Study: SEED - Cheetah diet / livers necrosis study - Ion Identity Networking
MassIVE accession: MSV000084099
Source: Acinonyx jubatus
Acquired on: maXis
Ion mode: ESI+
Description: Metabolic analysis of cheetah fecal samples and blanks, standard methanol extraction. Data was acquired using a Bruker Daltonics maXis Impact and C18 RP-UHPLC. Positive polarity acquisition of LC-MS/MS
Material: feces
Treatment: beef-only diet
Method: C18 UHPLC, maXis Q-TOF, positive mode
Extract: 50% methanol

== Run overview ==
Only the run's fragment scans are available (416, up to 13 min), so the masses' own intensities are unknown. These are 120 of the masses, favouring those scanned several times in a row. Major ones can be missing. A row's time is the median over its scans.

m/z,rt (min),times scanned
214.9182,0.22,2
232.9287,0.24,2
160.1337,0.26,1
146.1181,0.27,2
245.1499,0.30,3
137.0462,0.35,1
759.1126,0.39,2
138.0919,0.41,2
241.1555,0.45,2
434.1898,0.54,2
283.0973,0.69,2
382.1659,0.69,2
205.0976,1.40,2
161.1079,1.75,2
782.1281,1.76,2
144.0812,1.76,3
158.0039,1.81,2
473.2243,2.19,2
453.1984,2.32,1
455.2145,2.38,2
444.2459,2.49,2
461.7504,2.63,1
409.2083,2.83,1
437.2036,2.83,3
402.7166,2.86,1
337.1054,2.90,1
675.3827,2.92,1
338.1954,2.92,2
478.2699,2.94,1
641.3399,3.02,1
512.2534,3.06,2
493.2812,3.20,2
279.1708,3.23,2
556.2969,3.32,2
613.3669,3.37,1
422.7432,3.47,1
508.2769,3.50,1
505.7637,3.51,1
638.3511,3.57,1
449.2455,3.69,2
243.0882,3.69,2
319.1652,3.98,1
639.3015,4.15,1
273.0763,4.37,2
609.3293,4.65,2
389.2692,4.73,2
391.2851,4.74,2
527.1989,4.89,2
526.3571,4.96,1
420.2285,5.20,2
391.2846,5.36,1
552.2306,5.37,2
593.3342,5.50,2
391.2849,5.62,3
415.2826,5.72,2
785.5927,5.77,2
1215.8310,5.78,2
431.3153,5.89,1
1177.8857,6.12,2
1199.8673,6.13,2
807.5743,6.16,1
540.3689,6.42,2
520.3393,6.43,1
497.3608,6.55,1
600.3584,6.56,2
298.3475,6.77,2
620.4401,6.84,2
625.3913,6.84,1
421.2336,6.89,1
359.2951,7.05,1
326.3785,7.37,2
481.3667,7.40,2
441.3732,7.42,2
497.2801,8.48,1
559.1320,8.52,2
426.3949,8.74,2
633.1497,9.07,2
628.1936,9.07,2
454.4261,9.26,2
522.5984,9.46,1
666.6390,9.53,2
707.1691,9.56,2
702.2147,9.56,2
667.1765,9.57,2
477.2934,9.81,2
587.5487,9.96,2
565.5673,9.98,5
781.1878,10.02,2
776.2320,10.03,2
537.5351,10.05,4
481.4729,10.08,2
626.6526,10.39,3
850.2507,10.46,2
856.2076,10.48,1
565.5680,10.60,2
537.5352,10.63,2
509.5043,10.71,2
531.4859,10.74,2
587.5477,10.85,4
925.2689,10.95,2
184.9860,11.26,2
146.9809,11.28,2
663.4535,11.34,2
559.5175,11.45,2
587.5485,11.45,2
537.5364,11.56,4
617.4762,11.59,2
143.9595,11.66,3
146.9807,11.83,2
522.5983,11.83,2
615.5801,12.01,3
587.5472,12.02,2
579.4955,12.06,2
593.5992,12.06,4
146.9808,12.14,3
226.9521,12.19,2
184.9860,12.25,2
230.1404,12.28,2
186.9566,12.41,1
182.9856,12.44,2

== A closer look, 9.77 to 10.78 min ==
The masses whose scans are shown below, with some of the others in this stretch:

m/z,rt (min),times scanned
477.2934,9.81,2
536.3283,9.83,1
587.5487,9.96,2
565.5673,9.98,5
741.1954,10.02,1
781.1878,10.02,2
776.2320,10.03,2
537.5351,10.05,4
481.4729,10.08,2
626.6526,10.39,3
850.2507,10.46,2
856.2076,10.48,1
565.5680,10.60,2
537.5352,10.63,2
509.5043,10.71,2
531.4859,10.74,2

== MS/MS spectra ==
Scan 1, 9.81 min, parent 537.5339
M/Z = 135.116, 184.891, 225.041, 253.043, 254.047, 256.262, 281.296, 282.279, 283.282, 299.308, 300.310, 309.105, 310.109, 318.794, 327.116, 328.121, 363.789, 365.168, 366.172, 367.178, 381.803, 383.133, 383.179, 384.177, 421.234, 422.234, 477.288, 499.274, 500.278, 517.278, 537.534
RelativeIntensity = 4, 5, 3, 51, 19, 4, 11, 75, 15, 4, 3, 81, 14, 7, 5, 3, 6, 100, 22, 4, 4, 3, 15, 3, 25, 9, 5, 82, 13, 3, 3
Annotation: Composition C34H69N2O2+; not identified further. Much of the strong signal is not assigned to this ion.

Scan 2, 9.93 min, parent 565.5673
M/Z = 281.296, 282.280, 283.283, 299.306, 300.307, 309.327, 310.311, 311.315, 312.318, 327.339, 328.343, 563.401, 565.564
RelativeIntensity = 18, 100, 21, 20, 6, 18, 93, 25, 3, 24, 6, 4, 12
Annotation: [M+H]+ of C36H72N2O2; probably N-[2-(hexadecanoylamino)ethyl]octadecanamide, CCCCCCCCCCCCCCCCCC(=O)NCCNC(=O)CCCCCCCCCCCCCCC or a near isomer. Confidence 0.73. Class: Fatty Acyls.
Peak formulas, by exact mass: 281.296 C18H37N2+; 282.280 C18H36NO+; 299.306 C18H39N2O+; 309.327 C20H41N2+; 310.311 C20H40NO+; 327.339 C20H43N2O+; 565.564 precursor

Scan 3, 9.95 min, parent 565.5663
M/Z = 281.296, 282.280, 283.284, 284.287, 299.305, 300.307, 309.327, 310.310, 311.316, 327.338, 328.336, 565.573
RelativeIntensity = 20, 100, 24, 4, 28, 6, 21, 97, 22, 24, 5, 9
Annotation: [M+H]+ of C36H72N2O2; probably N-[2-(hexadecanoylamino)ethyl]octadecanamide, CCCCCCCCCCCCCCCCCC(=O)NCCNC(=O)CCCCCCCCCCCCCCC or a near isomer. Confidence 0.73. Class: Fatty Acyls.
Peak formulas, by exact mass: 281.296 C18H37N2+; 282.280 C18H36NO+; 299.305 C18H39N2O+; 309.327 C20H41N2+; 310.310 C20H40NO+; 327.338 C20H43N2O+; 565.573 precursor

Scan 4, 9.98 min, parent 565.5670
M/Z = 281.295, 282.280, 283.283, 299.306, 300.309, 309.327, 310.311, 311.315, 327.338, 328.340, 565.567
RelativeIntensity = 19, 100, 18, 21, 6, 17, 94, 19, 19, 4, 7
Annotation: [M+H]+ of C36H72N2O2; probably N-[2-(hexadecanoylamino)ethyl]octadecanamide, CCCCCCCCCCCCCCCCCC(=O)NCCNC(=O)CCCCCCCCCCCCCCC or a near isomer. Confidence 0.73. Class: Fatty Acyls.
Peak formulas, by exact mass: 281.295 C18H37N2+; 282.280 C18H36NO+; 299.306 C18H39N2O+; 309.327 C20H41N2+; 310.311 C20H40NO+; 327.338 C20H43N2O+; 565.567 precursor

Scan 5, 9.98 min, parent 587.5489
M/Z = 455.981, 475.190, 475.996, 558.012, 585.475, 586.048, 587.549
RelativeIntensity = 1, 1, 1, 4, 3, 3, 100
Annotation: Elutes with scan 2, and together they fit one molecule, C36H72N2O2, as [M+H]+ there and [M+Na]+ here. That would make the ion C36H72N2NaO2+.

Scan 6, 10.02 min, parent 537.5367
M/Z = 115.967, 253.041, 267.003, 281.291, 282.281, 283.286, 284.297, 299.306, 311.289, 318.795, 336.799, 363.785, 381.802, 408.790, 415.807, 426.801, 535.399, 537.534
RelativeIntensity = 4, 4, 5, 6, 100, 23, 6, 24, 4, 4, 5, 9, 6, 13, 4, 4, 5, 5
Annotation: Tentatively N-[2-(hexadecanoylamino)ethyl]hexadecanamide, CCCCCCCCCCCCCCCC(=O)NCCNC(=O)CCCCCCCCCCCCCCC or a related isomer (C34H68N2O2, [M+H]+). Confidence 0.64. Class: Fatty Acyls.
Peak formulas, by exact mass: 282.281 C18H36NO+; 284.297 C18H38NO+; 299.306 C18H39N2O+; 537.534 precursor

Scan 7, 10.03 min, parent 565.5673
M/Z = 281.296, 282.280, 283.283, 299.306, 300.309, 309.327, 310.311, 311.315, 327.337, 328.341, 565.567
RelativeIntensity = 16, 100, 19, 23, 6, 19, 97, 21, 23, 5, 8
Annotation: [M+H]+ of C36H72N2O2; probably N-[2-(hexadecanoylamino)ethyl]octadecanamide, CCCCCCCCCCCCCCCCCC(=O)NCCNC(=O)CCCCCCCCCCCCCCC or a near isomer. Confidence 0.73. Class: Fatty Acyls.
Peak formulas, by exact mass: 281.296 C18H37N2+; 282.280 C18H36NO+; 299.306 C18H39N2O+; 309.327 C20H41N2+; 310.311 C20H40NO+; 327.337 C20H43N2O+; 565.567 precursor

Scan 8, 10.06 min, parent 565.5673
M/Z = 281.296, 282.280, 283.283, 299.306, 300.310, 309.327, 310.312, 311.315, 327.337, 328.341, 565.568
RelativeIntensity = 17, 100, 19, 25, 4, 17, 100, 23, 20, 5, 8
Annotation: [M+H]+ of C36H72N2O2; probably N-[2-(hexadecanoylamino)ethyl]octadecanamide, CCCCCCCCCCCCCCCCCC(=O)NCCNC(=O)CCCCCCCCCCCCCCC or a near isomer. Confidence 0.73. Class: Fatty Acyls.
Peak formulas, by exact mass: 281.296 C18H37N2+; 282.280 C18H36NO+; 299.306 C18H39N2O+; 309.327 C20H41N2+; 310.312 C20H40NO+; 327.337 C20H43N2O+; 565.568 precursor

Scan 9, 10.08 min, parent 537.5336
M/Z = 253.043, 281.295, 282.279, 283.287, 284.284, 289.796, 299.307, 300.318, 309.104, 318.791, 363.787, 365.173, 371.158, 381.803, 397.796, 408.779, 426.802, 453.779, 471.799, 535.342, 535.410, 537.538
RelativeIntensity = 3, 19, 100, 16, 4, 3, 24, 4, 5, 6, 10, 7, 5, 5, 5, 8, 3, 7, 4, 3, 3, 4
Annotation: Tentatively N-[2-(hexadecanoylamino)ethyl]hexadecanamide, CCCCCCCCCCCCCCCC(=O)NCCNC(=O)CCCCCCCCCCCCCCC or a related isomer (C34H68N2O2, [M+H]+). Confidence 0.63. Class: Fatty Acyls.
Peak formulas, by exact mass: 281.295 C18H37N2+; 282.279 C18H36NO+; 299.307 C18H39N2O+; 537.538 precursor

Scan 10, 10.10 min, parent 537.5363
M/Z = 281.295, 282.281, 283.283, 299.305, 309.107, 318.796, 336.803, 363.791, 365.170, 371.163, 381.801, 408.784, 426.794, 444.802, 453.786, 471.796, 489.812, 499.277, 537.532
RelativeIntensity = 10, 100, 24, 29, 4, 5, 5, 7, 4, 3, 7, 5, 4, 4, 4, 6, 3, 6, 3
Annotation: Tentatively N-[2-(hexadecanoylamino)ethyl]hexadecanamide, CCCCCCCCCCCCCCCC(=O)NCCNC(=O)CCCCCCCCCCCCCCC or a related isomer (C34H68N2O2, [M+H]+). Confidence 0.66. Class: Fatty Acyls.
Peak formulas, by exact mass: 281.295 C18H37N2+; 282.281 C18H36NO+; 537.532 precursor

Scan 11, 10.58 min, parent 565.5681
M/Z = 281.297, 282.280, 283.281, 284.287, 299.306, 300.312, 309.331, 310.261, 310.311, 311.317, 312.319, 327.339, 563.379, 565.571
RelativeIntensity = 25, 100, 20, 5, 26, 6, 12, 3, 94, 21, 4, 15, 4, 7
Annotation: [M+H]+ of C36H72N2O2; probably N-[2-(hexadecanoylamino)ethyl]octadecanamide, CCCCCCCCCCCCCCCCCC(=O)NCCNC(=O)CCCCCCCCCCCCCCC or a near isomer. Confidence 0.73. Class: Fatty Acyls.
Peak formulas, by exact mass: 281.297 C18H37N2+; 282.280 C18H36NO+; 299.306 C18H39N2O+; 310.311 C20H40NO+; 327.339 C20H43N2O+; 565.571 precursor

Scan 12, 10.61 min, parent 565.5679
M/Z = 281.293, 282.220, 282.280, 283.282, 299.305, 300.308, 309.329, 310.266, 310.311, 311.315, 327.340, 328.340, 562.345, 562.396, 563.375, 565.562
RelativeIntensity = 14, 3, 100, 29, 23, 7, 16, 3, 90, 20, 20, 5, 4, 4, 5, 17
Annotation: Best ion formula, uncertain: C36H73N2O2+. The call may need more than this one scan. Confidence 0.83.
Possible structures for C36H72N2O2 [M+H]+ (probability): N-[2-(hexadecanoylamino)ethyl]octadecanamide, CCCCCCCCCCCCCCCCCC(=O)NCCNC(=O)CCCCCCCCCCCCCCC, p=11%; CCCCCCCCCCCCCCCC(=O)NCCN(CC)C(=O)CCCCCCCCCCCCCCC (in silico), p=5%; something else, p=84%
Peak formulas, by exact mass: 282.280 C18H36NO+; 309.329 C20H41N2+; 310.311 C20H40NO+; 565.562 precursor

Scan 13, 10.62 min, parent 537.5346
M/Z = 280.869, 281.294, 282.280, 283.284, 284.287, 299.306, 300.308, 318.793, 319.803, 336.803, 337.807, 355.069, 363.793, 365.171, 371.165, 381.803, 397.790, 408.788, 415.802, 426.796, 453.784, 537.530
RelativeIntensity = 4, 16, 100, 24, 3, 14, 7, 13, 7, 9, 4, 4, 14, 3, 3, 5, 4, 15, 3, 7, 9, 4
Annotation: Tentatively N-[2-(hexadecanoylamino)ethyl]hexadecanamide, CCCCCCCCCCCCCCCC(=O)NCCNC(=O)CCCCCCCCCCCCCCC or a related isomer (C34H68N2O2, [M+H]+). Confidence 0.65. Class: Fatty Acyls.
Peak formulas, by exact mass: 282.280 C18H36NO+; 299.306 C18H39N2O+

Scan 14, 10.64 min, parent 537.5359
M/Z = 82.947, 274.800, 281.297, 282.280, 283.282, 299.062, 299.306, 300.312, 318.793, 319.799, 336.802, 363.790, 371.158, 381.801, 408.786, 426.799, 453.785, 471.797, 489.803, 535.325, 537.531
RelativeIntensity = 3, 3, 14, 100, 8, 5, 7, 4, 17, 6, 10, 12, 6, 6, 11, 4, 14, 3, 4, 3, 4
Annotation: Tentatively N-[2-(hexadecanoylamino)ethyl]hexadecanamide, CCCCCCCCCCCCCCCC(=O)NCCNC(=O)CCCCCCCCCCCCCCC or a related isomer (C34H68N2O2, [M+H]+). Confidence 0.64. Class: Fatty Acyls.
Peak formulas, by exact mass: 281.297 C18H37N2+; 282.280 C18H36NO+; 299.306 C18H39N2O+; 537.531 precursor

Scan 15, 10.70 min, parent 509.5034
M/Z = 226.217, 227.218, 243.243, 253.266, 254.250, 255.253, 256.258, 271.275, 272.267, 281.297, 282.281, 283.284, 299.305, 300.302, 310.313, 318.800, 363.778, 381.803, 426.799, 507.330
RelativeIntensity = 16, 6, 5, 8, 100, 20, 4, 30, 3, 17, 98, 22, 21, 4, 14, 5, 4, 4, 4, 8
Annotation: Tentatively N-[2-(tetradecanoylamino)ethyl]hexadecanamide, CCCCCCCCCCCCCCCC(=O)NCCNC(=O)CCCCCCCCCCCCC or a related isomer (C32H64N2O2, [M+H]+). Confidence 0.50. Class: Fatty Acyls.
Peak formulas, by exact mass: 226.217 C14H28NO+; 254.250 C16H32NO+; 271.275 C16H35N2O+; 281.297 C18H37N2+; 282.281 C18H36NO+; 299.305 C18H39N2O+

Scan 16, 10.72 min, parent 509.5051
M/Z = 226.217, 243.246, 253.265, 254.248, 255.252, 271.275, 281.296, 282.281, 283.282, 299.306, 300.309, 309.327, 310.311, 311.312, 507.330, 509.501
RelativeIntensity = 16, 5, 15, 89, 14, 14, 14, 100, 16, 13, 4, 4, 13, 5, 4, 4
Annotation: Tentatively N-[2-(tetradecanoylamino)ethyl]hexadecanamide, CCCCCCCCCCCCCCCC(=O)NCCNC(=O)CCCCCCCCCCCCC or a related isomer (C32H64N2O2, [M+H]+). Confidence 0.50. Class: Fatty Acyls.
Peak formulas, by exact mass: 226.217 C14H28NO+; 253.265 C16H33N2+; 254.248 C16H32NO+; 271.275 C16H35N2O+; 281.296 C18H37N2+; 282.281 C18H36NO+; 299.306 C18H39N2O+; 309.327 C20H41N2+; 310.311 C20H40NO+; 509.501 precursor

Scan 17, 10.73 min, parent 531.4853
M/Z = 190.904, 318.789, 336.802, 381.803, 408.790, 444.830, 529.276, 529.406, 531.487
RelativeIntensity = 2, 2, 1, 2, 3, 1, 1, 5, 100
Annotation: Elutes with scan 15, and the two masses fit one molecule, C32H64N2O2, as [M+H]+ there and [M+Na]+ here. That would make the ion C32H64N2NaO2+.

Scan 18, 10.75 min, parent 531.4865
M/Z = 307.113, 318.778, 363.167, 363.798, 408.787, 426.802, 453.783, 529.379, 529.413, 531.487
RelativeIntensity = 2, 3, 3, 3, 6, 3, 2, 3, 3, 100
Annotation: Elutes with scan 15, and together they fit one molecule, C32H64N2O2, as [M+H]+ there and [M+Na]+ here. So this ion is probably C32H64N2NaO2+.

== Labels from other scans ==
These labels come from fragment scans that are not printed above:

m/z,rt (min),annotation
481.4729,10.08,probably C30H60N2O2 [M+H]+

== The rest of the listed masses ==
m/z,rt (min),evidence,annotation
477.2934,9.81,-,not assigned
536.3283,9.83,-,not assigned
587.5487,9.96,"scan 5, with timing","probably [M+Na]+ of the molecule that gives 565.5673 (likely N-[2-(hexadecanoylamino)ethyl]octadecanamide or an isomer), usually a lab contaminant"
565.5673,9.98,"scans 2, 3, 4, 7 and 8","likely N-[2-(hexadecanoylamino)ethyl]octadecanamide or an isomer, C36H72N2O2 [M+H]+, usually a lab contaminant"
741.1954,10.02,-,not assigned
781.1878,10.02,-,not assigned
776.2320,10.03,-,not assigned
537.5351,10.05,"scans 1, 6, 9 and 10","tentatively N-[2-(hexadecanoylamino)ethyl]hexadecanamide or an isomer, C34H68N2O2 [M+H]+, usually a lab contaminant"
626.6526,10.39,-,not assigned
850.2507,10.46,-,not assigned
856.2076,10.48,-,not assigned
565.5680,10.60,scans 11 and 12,"likely N-[2-(hexadecanoylamino)ethyl]octadecanamide or an isomer, C36H72N2O2 [M+H]+, usually a lab contaminant"
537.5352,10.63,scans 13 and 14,"tentatively N-[2-(hexadecanoylamino)ethyl]hexadecanamide or an isomer, C34H68N2O2 [M+H]+, usually a lab contaminant"
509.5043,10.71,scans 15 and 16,"tentatively N-[2-(tetradecanoylamino)ethyl]hexadecanamide or an isomer, C32H64N2O2 [M+H]+, usually a lab contaminant"
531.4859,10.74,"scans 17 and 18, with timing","probably [M+Na]+ of the molecule that gives 509.5043 (C32H64N2O2), usually a lab contaminant"

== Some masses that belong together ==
- At 9.98 min, 2 masses probably come from one molecule, likely N-[2-(hexadecanoylamino)ethyl]octadecanamide or an isomer (C36H72N2O2), usually a lab contaminant: 565.5673 [M+H]+ and 587.5487 [M+Na]+.
- At 10.71 min, 2 masses probably come from one molecule, tentatively N-[2-(tetradecanoylamino)ethyl]hexadecanamide or an isomer (C32H64N2O2), usually a lab contaminant: 509.5043 [M+H]+ and 531.4859 [M+Na]+.